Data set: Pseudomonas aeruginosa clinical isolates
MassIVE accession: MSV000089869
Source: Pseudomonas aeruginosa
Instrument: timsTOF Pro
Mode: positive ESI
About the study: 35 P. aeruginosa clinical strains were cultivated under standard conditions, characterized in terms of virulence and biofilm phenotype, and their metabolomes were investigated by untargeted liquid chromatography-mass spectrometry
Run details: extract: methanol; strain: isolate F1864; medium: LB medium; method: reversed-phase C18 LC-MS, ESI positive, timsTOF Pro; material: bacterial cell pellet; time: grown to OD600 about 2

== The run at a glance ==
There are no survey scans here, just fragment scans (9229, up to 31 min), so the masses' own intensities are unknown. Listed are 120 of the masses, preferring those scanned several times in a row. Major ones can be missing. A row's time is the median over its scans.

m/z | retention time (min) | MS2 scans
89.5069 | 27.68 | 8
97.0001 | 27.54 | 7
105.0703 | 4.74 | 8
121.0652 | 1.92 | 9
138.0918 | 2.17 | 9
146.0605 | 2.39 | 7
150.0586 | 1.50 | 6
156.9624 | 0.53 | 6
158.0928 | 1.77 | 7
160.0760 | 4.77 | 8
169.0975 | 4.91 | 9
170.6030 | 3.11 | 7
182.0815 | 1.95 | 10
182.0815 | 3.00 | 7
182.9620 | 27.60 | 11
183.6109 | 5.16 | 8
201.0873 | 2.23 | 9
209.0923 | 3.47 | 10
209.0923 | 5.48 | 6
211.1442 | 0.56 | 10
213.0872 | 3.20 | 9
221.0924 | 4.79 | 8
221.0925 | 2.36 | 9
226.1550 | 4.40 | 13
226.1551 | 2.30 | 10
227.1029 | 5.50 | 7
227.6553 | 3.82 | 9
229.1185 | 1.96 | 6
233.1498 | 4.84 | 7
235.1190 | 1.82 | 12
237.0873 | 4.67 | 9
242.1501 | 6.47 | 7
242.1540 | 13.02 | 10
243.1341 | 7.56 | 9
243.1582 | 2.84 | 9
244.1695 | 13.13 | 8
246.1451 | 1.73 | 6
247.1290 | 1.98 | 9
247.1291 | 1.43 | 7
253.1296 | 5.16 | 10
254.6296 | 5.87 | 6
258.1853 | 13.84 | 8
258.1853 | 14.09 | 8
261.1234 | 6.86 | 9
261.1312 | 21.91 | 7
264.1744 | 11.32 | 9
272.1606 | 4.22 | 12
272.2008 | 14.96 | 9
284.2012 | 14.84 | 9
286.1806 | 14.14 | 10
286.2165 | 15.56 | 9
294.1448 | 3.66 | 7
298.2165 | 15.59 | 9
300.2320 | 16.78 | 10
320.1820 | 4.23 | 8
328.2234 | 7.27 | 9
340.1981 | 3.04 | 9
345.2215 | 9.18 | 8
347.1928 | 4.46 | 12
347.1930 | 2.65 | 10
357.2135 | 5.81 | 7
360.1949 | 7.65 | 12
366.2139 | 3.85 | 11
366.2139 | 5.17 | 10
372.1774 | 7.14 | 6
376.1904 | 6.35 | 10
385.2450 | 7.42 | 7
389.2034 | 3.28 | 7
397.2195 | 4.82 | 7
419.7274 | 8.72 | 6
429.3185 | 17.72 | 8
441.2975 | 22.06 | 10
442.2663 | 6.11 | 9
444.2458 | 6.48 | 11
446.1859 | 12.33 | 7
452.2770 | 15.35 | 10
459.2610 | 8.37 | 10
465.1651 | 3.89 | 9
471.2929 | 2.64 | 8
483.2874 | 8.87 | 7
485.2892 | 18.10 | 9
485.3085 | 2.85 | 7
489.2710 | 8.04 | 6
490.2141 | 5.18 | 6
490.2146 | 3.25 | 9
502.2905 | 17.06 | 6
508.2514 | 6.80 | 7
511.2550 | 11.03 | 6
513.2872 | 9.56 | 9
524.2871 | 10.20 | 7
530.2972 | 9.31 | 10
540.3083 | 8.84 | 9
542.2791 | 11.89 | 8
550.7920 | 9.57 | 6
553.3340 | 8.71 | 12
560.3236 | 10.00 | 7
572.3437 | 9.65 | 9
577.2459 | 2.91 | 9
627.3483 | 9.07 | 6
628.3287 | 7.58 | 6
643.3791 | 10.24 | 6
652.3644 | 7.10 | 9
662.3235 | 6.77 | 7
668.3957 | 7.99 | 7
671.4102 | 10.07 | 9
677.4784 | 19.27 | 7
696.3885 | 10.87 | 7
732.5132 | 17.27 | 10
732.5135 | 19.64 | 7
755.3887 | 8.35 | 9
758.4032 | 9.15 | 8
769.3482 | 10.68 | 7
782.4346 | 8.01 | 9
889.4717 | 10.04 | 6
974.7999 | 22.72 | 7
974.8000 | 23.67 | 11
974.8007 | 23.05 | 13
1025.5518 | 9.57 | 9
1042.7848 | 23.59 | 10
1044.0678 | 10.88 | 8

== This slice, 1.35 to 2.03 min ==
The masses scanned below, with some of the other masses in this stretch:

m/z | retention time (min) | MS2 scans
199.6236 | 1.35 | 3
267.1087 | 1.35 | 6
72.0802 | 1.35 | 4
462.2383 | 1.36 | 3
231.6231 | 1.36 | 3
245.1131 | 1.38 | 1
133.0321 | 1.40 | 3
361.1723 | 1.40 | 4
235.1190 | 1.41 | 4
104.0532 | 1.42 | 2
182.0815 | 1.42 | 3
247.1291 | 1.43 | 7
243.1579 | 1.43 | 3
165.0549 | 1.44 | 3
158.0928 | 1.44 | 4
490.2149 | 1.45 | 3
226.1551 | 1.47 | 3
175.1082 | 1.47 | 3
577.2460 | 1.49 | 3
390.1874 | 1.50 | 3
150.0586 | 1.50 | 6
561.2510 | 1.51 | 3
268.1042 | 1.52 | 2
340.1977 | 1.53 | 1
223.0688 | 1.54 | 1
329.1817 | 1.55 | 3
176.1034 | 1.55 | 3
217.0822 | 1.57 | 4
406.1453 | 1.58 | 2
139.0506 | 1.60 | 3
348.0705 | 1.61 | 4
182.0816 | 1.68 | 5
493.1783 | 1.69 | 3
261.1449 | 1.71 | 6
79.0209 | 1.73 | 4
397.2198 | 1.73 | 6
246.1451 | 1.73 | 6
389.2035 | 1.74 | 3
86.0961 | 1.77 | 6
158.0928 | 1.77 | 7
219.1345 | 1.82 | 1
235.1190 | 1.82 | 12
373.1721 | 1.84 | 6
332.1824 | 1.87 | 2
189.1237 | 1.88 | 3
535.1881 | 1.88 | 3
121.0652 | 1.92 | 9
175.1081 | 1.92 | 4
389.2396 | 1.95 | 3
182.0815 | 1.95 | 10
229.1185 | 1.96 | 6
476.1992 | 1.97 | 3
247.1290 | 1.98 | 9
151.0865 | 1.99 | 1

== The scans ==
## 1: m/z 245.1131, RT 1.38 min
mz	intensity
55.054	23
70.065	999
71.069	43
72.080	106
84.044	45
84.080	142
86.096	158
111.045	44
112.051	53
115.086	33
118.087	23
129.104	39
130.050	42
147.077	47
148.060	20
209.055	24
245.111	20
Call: Ion formula C10H17N2O5+; adduct and structure open.
Peaks: 245.111 C10H17N2O5+ precursor; 147.077 C5H11N2O3+; 130.050 C5H8NO3+; 111.045 C6H7O2+; 86.096 C5H12N+; 84.080 C5H10N+; 84.044 C4H6NO+; 72.080 C4H10N+; 70.065 C4H8N+

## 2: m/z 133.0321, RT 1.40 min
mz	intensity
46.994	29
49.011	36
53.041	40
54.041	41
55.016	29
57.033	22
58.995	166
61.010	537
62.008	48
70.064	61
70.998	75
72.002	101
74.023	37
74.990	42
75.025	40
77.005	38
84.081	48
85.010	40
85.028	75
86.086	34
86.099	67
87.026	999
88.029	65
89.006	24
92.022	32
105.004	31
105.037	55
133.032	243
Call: Ion C5H9O2S+, likely [M+H]+ of C5H8O2S; structure open.
Peaks: 133.032 C5H9O2S+ precursor; 105.037 C4H9OS+; 87.026 C4H7S+; 85.028 C4H5O2+; 74.990 C2H3OS+; 61.010 C2H5S+; 58.995 C2H3S+
Ranked candidates for C5H8O2S [M+H]+: 3-methylsulfanyloxolan-2-one, CSC1CCOC1=O (42%); other (58%)

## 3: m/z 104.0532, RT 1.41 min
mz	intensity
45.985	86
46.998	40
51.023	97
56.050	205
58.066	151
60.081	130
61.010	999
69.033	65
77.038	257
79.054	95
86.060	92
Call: Ion formula C4H10NS+; adduct and structure open. Possibly formed in the source.
Peaks: 61.010 C2H5S+; 60.081 C3H10N+; 58.066 C3H8N+; 56.050 C3H6N+; 51.023 C4H3+

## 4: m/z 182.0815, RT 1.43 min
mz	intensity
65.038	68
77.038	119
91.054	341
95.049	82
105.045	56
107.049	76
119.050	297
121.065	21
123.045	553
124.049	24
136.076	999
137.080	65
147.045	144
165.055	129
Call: Putatively Tyrosine (C9H11NO3, [M+H]+): NC(Cc1ccc(O)cc1)C(=O)O.
Peaks: 165.055 C9H9O3+; 147.045 C9H7O2+; 136.076 C8H10NO+; 123.045 C7H7O2+; 121.065 C8H9O+; 119.050 C8H7O+; 107.049 C7H7O+; 95.049 C6H7O+; 91.054 C7H7+; 77.038 C6H5+; 65.038 C5H5+

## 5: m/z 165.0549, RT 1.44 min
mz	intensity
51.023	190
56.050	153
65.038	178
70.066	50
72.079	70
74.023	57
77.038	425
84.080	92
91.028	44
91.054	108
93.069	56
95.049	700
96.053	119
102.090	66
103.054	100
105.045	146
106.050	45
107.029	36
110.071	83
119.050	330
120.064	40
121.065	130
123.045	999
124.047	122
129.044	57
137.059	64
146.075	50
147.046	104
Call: Comes out with scan 4, and the two masses fit one molecule, C9H11NO3, as [M+H]+ there and [M+H-NH3]+ here. So this ion is probably C9H9O3+.
Peaks: 137.059 C8H9O2+; 123.045 C7H7O2+; 121.065 C8H9O+; 119.050 C8H7O+; 103.054 C8H7+; 95.049 C6H7O+; 91.054 C7H7+; 77.038 C6H5+; 65.038 C5H5+; 51.023 C4H3+

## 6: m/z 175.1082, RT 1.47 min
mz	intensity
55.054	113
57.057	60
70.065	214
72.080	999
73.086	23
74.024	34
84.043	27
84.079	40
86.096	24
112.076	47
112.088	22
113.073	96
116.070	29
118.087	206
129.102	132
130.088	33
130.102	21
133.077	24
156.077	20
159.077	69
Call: Ion C7H15N2O3+, likely [M+H]+ of C7H14N2O3; structure open.
Peaks: 159.077 C6H11N2O3+; 129.102 C6H13N2O+; 118.087 C5H12NO2+; 112.076 C6H10NO+; 72.080 C4H10N+; 70.065 C4H8N+; 55.054 C4H7+
Ranked candidates for C7H14N2O3 [M+H]+: Gly-Val, CC(C)C(NC(=O)CN)C(=O)O (21%); other (79%)

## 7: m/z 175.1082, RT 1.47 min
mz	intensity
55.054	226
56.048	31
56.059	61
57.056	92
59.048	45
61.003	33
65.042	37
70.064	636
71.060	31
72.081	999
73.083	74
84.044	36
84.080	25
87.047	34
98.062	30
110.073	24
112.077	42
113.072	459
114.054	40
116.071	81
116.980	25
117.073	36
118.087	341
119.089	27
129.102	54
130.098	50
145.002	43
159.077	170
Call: Ion C7H15N2O3+, likely [M+H]+ of C7H14N2O3; structure open. Likely class: Carboxylic acids and derivatives.
Peaks: 159.077 C6H11N2O3+; 129.102 C6H13N2O+; 118.087 C5H12NO2+; 116.071 C5H10NO2+; 113.072 C5H9N2O+; 72.081 C4H10N+; 70.064 C4H8N+; 55.054 C4H7+
Ranked candidates for C7H14N2O3 [M+H]+: Gly-Val, CC(C)C(NC(=O)CN)C(=O)O (21%); other (79%)

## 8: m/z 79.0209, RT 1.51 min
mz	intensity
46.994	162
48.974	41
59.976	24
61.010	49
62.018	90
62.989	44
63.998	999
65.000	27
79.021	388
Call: [M+H]+ of C2H6OS, probably Dimethyl sulfoxide, C[S+](C)[O-].
Peaks: 79.021 C2H7OS+ precursor; 62.989 CH3OS+; 61.010 C2H5S+; 48.974 HOS+
Ranked candidates for C2H6OS [M+H]+: Dimethyl sulfoxide, C[S+](C)[O-] (78%); other (22%)

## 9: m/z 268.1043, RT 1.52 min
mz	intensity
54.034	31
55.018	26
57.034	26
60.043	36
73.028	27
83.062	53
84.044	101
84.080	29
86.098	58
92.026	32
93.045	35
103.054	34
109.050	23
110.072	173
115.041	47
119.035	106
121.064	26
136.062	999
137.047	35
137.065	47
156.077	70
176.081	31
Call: [M+H]+ of C10H13N5O4. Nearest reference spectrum Adenosine, Nc1ncnc2c1ncn2C1OC(CO)C(O)C1O; the fit is partial, so an isomer is as likely.
Peaks: 136.062 C5H6N5+; 119.035 C5H3N4+; 73.028 C3H5O2+; 57.034 C3H5O+; 55.018 C3H3O+

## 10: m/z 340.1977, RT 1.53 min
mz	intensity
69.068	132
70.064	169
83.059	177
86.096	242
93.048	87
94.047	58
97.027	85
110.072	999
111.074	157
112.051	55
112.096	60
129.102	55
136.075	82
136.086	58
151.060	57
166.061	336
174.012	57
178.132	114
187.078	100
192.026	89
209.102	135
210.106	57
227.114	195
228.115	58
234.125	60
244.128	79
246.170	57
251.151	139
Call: Ion formula C15H26N5O4+; adduct and structure open.
Peaks: 251.151 C12H19N4O2+; 246.170 C12H24NO4+; 227.114 C9H15N4O3+; 166.061 C7H8N3O2+; 136.086 C7H10N3+; 136.075 C8H10NO+; 129.102 C6H13N2O+; 112.051 C4H6N3O+; 86.096 C5H12N+; 70.064 C4H8N+
Ranked candidates for C15H25N5O4 [M+H]+: CCC(C)C(N)C(=O)NC(Cc1cnc[nH]1)C(=O)NC(C)C(=O)O (14%); CCC(C)C(NC(=O)C(C)NC(=O)C(N)Cc1cnc[nH]1)C(=O)O (12%); CCC(C)C(NC(=O)C(Cc1cnc[nH]1)NC(=O)C(C)N)C(=O)O (7%); CCC(C)C(NC(=O)C(N)Cc1cnc[nH]1)C(=O)NC(C)C(=O)O (7%); CC(C)CC(N)C(=O)NC(Cc1cnc[nH]1)C(=O)NC(C)C(=O)O (5%); other (55%)

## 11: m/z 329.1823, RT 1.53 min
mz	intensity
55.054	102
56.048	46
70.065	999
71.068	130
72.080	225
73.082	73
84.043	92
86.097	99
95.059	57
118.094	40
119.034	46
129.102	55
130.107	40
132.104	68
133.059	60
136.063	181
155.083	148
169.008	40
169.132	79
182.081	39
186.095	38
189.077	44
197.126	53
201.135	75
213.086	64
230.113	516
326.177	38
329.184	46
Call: [M+H]+ of C14H24N4O5; a weak lead is Val-Pro-Asn, CC(C)C(N)C(=O)N1CCCC1C(=O)NC(CC(N)=O)C(=O)O or something close to it.
Peaks: 329.184 C14H25N4O5+ precursor; 230.113 C9H16N3O4+; 201.135 C8H17N4O2+; 189.077 C8H13O5+; 155.083 C7H11N2O2+; 136.063 C7H8N2O+•; 129.102 C6H13N2O+; 119.034 C4H7O4+; 86.097 C5H12N+; 70.065 C4H8N+; 55.054 C4H7+
Ranked candidates for C14H24N4O5 [M+H]+: Val-Pro-Asn, CC(C)C(N)C(=O)N1CCCC1C(=O)NC(CC(N)=O)C(=O)O (34%); other (66%)

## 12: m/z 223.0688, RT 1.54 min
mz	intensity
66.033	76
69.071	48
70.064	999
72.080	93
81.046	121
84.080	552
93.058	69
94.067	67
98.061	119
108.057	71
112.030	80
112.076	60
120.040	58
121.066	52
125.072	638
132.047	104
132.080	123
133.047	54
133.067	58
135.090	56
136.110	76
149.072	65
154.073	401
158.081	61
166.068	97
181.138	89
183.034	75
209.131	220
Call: Ion C8H12N2NaO4+, likely [M+Na]+ of C8H12N2O4; structure open. Another ion of the same compound would help confirm this.
Peaks: 158.081 C7H12NO3+; 154.073 C7H10N2O2+•; 149.072 C8H9N2O+; 135.090 C6H12N2Na+; 125.072 C6H9N2O+; 112.076 C6H10NO+; 98.061 C5H8NO+; 72.080 C4H10N+; 70.064 C4H8N+

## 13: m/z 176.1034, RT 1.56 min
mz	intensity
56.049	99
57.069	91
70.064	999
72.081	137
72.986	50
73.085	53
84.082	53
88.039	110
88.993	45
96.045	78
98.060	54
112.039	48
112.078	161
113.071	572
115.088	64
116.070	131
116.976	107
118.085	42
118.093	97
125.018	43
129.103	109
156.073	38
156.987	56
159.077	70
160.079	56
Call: Ion C6H14N3O3+, likely [M+H]+ of C6H13N3O3; structure open.
Peaks: 159.077 C6H11N2O3+; 113.071 C5H9N2O+; 112.039 C5H6NO2+; 98.060 C5H8NO+; 96.045 C5H6NO+; 88.039 C3H6NO2+; 84.082 C5H10N+; 72.081 C4H10N+; 70.064 C4H8N+; 57.069 C4H9+; 56.049 C3H6N+
Ranked candidates for C6H13N3O3 [M+H]+: Citrulline, NC(=O)NCCCC(N)C(=O)O (25%); other (75%)

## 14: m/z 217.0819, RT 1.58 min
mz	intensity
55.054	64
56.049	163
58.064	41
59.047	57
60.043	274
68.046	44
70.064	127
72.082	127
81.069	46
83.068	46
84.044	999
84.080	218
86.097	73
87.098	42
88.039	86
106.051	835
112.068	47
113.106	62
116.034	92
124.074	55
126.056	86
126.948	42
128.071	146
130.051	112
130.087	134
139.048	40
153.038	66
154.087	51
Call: Ion C8H13N2O5+, likely [M+H]+ of C8H12N2O5; structure open.
Peaks: 130.087 C6H12NO2+; 130.051 C5H8NO3+; 128.071 C6H10NO2+; 126.056 C6H8NO2+; 116.034 C4H6NO3+; 106.051 C3H8NO3+; 88.039 C3H6NO2+; 86.097 C5H12N+; 84.080 C5H10N+; 84.044 C4H6NO+; 81.069 C6H9+; 72.082 C4H10N+; 70.064 C4H8N+; 58.064 C3H8N+; 56.049 C3H6N+; 55.054 C4H7+
Ranked candidates: O=C1CCC(C(=O)NC(CO)C(=O)O)N1 as [M+H]+ (43%); H-glu-ser-oh, NC(CCC(=O)O)C(=O)NC(CO)C(=O)O as [M+H-H2O]+ (7%); other (50%)

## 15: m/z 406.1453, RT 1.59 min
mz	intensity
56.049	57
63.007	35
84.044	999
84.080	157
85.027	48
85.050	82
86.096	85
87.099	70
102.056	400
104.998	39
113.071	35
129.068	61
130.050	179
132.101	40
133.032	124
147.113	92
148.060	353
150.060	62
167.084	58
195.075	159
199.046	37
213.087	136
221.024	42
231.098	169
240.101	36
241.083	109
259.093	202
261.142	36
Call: Ion C15H24N3O10+, likely [M+H]+ of C15H23N3O10; structure open.
Peaks: 259.093 C10H15N2O6+; 241.083 C10H13N2O5+; 231.098 C9H15N2O5+; 213.087 C9H13N2O4+; 148.060 C5H10NO4+; 147.113 C6H15N2O2+; 130.050 C5H8NO3+; 102.056 C4H8NO2+; 86.096 C5H12N+; 84.044 C4H6NO+; 56.049 C3H6N+
Ranked candidates for C15H23N3O10 [M+H]+: H-Glu-Glu-Glu-OH, NC(CCC(=O)O)C(=O)NC(CCC(=O)O)C(=O)NC(CCC(=O)O)C(=O)O (49%); NC(CCC(=O)O)C(=O)OC(=O)CCC(N)C(=O)OC(=O)C(N)CCC(=O)O (3%); other (48%)

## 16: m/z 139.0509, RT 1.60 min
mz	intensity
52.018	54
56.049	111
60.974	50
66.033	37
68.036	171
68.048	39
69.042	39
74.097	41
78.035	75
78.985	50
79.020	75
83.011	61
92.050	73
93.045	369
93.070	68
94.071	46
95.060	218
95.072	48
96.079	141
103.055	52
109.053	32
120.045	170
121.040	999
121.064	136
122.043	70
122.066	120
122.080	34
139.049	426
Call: Ion C6H7N2O2+, likely [M+H]+ of C6H6N2O2; structure open.
Peaks: 139.049 C6H7N2O2+ precursor; 121.040 C6H5N2O+; 95.060 C5H7N2+; 93.045 C5H5N2+; 56.049 C3H6N+; 52.018 C3H2N+
Ranked candidates for C6H6N2O2 [M+H]+: Urocanic acid, O=C(O)C=Cc1cnc[nH]1 (34%); 2-aminonicotinic acid, Nc1ncccc1C(=O)O (5%); 4-aminonicotinic acid, Nc1ccncc1C(=O)O (3%); other (58%)

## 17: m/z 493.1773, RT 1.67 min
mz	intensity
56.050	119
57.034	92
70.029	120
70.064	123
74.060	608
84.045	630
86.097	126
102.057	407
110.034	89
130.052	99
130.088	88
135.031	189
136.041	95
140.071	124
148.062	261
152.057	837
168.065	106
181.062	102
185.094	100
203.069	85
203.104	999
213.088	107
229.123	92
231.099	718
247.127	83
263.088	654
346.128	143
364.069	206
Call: Ion C18H29N4O12+, likely [M+H]+ of C18H28N4O12; structure open. Likely class: Polypeptides.
Peaks: 263.088 C9H15N2O7+; 231.099 C9H15N2O5+; 229.123 C15H17O2+; 213.088 C9H13N2O4+; 203.104 C8H15N2O4+; 181.062 C8H9N2O3+; 168.065 C8H10NO3+; 152.057 C7H8N2O2+•; 140.071 C7H10NO2+; 135.031 C7H5NO2+•; 110.034 C4H4N3O+; 86.097 C5H12N+; 84.045 C4H6NO+; 74.060 C3H8NO+; 70.029 C3H4NO+; 57.034 C3H5O+; 56.050 C3H6N+
Ranked candidates for C18H28N4O12 [M+H]+: CC(O)C(N)C(=O)NC(CCC(=O)O)C(=O)NC(CC(=O)O)C(=O)NC(CCC(=O)O)C(=O)O (in silico) (14%); other (86%)

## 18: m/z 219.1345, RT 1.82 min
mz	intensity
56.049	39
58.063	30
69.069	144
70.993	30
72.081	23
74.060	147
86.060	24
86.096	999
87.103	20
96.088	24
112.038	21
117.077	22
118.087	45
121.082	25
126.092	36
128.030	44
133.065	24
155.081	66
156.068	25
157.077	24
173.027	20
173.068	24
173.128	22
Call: Level 3: related to the [M+H]+ ion of gamma-Glutamyl-2-aminobutyric acid, CCC(NC(=O)CCC(N)C(=O)O)C(=O)O, with +H2 -O (-13.9793 Da). So [M+H]+ of C9H18N2O4. The scaffold is a hypothesis.
Peaks: 173.128 C8H17N2O2+; 118.087 C5H12NO2+; 86.096 C5H12N+; 74.060 C3H8NO+; 72.081 C4H10N+; 69.069 C5H9+; 56.049 C3H6N+

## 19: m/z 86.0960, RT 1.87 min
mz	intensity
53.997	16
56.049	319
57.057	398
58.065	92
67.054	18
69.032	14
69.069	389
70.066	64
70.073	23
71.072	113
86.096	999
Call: Ion C5H12N+, likely [M+H]+ of C5H11N; structure open.
Peaks: 86.096 C5H12N+ precursor; 70.066 C4H8N+; 69.069 C5H9+; 58.065 C3H8N+; 56.049 C3H6N+
Ranked candidates for C5H11N [M+H]+: pentan-2-imine, CCCC(C)=N (6%); 2-methylbutan-1-imine, CCC(C)C=N (6%); other (88%)

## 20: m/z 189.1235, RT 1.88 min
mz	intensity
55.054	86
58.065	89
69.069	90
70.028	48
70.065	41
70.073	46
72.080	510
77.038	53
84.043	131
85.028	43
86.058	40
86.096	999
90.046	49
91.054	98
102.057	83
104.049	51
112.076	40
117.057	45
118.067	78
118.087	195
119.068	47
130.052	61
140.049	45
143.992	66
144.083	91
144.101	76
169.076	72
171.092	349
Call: Ion C8H17N2O3+, likely [M+H]+ of C8H16N2O3; structure open.
Peaks: 118.087 C5H12NO2+; 112.076 C6H10NO+; 104.049 C7H6N+; 91.054 C7H7+; 86.096 C5H12N+; 85.028 C4H5O2+; 77.038 C6H5+; 72.080 C4H10N+; 70.065 C4H8N+; 70.028 C3H4NO+; 69.069 C5H9+; 58.065 C3H8N+; 55.054 C4H7+

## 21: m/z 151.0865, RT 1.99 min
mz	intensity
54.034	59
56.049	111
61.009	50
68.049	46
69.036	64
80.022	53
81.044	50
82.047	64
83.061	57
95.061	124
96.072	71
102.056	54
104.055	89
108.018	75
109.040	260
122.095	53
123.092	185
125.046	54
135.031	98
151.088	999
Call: Ion formula C8H11N2O+; adduct and structure open.
Peaks: 151.088 C8H11N2O+ precursor; 123.092 C7H11N2+; 109.040 C5H5N2O+; 95.061 C5H7N2+; 83.061 C4H7N2+; 81.044 C4H5N2+; 68.049 C4H6N+; 56.049 C3H6N+; 54.034 C3H4N+

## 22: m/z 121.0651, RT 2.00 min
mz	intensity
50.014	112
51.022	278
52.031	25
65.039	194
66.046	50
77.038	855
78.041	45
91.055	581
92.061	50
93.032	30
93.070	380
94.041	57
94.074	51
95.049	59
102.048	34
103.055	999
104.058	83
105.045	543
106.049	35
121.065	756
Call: Ion formula C8H9O+; adduct and structure open.
Peaks: 121.065 C8H9O+ precursor; 103.055 C8H7+; 95.049 C6H7O+; 93.070 C7H9+; 91.055 C7H7+; 77.038 C6H5+; 65.039 C5H5+; 51.022 C4H3+; 50.014 C4H2+•

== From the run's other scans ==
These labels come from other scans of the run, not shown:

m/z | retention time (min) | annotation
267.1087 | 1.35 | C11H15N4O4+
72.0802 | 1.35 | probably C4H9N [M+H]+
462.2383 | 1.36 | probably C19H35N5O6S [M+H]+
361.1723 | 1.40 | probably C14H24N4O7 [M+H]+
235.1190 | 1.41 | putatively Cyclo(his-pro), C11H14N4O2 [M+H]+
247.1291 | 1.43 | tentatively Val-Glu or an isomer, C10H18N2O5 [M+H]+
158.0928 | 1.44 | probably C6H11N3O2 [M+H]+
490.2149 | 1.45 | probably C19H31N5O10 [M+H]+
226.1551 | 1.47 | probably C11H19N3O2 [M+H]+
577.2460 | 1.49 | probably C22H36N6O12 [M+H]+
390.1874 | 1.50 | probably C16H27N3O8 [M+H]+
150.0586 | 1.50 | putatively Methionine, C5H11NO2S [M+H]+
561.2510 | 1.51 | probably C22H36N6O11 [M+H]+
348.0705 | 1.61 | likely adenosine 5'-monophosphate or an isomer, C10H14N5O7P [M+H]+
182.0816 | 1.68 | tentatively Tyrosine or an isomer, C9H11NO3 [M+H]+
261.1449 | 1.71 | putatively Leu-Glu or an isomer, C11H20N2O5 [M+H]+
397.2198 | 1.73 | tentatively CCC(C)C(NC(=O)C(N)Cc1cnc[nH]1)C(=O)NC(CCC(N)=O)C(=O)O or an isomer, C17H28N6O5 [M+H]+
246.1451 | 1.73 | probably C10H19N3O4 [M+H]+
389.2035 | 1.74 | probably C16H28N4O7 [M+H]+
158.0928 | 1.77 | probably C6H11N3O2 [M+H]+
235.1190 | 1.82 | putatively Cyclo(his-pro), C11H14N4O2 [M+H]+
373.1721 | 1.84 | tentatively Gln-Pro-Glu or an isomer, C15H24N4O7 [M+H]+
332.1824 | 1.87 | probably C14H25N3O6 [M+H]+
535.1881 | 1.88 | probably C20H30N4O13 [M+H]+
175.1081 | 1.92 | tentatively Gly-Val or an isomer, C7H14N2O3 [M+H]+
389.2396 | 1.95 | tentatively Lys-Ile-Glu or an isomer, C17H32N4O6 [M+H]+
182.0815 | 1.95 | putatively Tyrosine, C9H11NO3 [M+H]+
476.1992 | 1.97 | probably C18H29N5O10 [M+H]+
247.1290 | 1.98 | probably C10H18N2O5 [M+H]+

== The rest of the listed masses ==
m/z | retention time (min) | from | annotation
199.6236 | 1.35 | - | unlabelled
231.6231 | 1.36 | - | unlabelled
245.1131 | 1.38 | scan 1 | C10H17N2O5+
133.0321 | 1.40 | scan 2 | probably C5H8O2S [M+H]+
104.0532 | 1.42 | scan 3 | C4H10NS+
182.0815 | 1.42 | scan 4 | putatively Tyrosine, C9H11NO3 [M+H]+
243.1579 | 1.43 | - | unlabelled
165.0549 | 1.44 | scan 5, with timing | probably [M+H-NH3]+ of the molecule that gives 182.0815 (putatively Tyrosine)
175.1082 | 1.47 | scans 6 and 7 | probably C7H14N2O3 [M+H]+
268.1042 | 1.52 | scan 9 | tentatively Adenosine or an isomer, C10H13N5O4 [M+H]+
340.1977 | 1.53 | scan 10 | C15H26N5O4+
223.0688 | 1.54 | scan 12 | probably C8H12N2O4 [M+Na]+
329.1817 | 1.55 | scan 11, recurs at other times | tentatively Val-Pro-Asn or an isomer, C14H24N4O5 [M+H]+ (perhaps background, or a peak's tail)
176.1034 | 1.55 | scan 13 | probably C6H13N3O3 [M+H]+
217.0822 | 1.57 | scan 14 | probably C8H12N2O5 [M+H]+
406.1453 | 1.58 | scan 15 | probably C15H23N3O10 [M+H]+
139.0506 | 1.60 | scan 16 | probably C6H6N2O2 [M+H]+
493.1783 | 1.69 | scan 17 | probably C18H28N4O12 [M+H]+
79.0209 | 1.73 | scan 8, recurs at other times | likely Dimethyl sulfoxide, C2H6OS [M+H]+, usually a lab contaminant (perhaps background, or a peak's tail)
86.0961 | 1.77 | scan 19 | probably C5H11N [M+H]+
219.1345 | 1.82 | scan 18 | probably C9H18N2O4 [M+H]+
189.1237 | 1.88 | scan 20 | probably C8H16N2O3 [M+H]+
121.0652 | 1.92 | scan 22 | C8H9O+
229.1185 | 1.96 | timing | probably [M+H-H2O]+ of the molecule that gives 247.1290 (C10H18N2O5)
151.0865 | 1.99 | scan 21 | C8H11N2O+

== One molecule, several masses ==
- At 1.42 min, 2 masses probably come from one molecule, putatively Tyrosine (C9H11NO3): 182.0815 [M+H]+ and 165.0549 [M+H-NH3]+.
- At 1.98 min, 2 masses probably come from one molecule, C10H18N2O5: 247.1290 [M+H]+ and 229.1185 [M+H-H2O]+.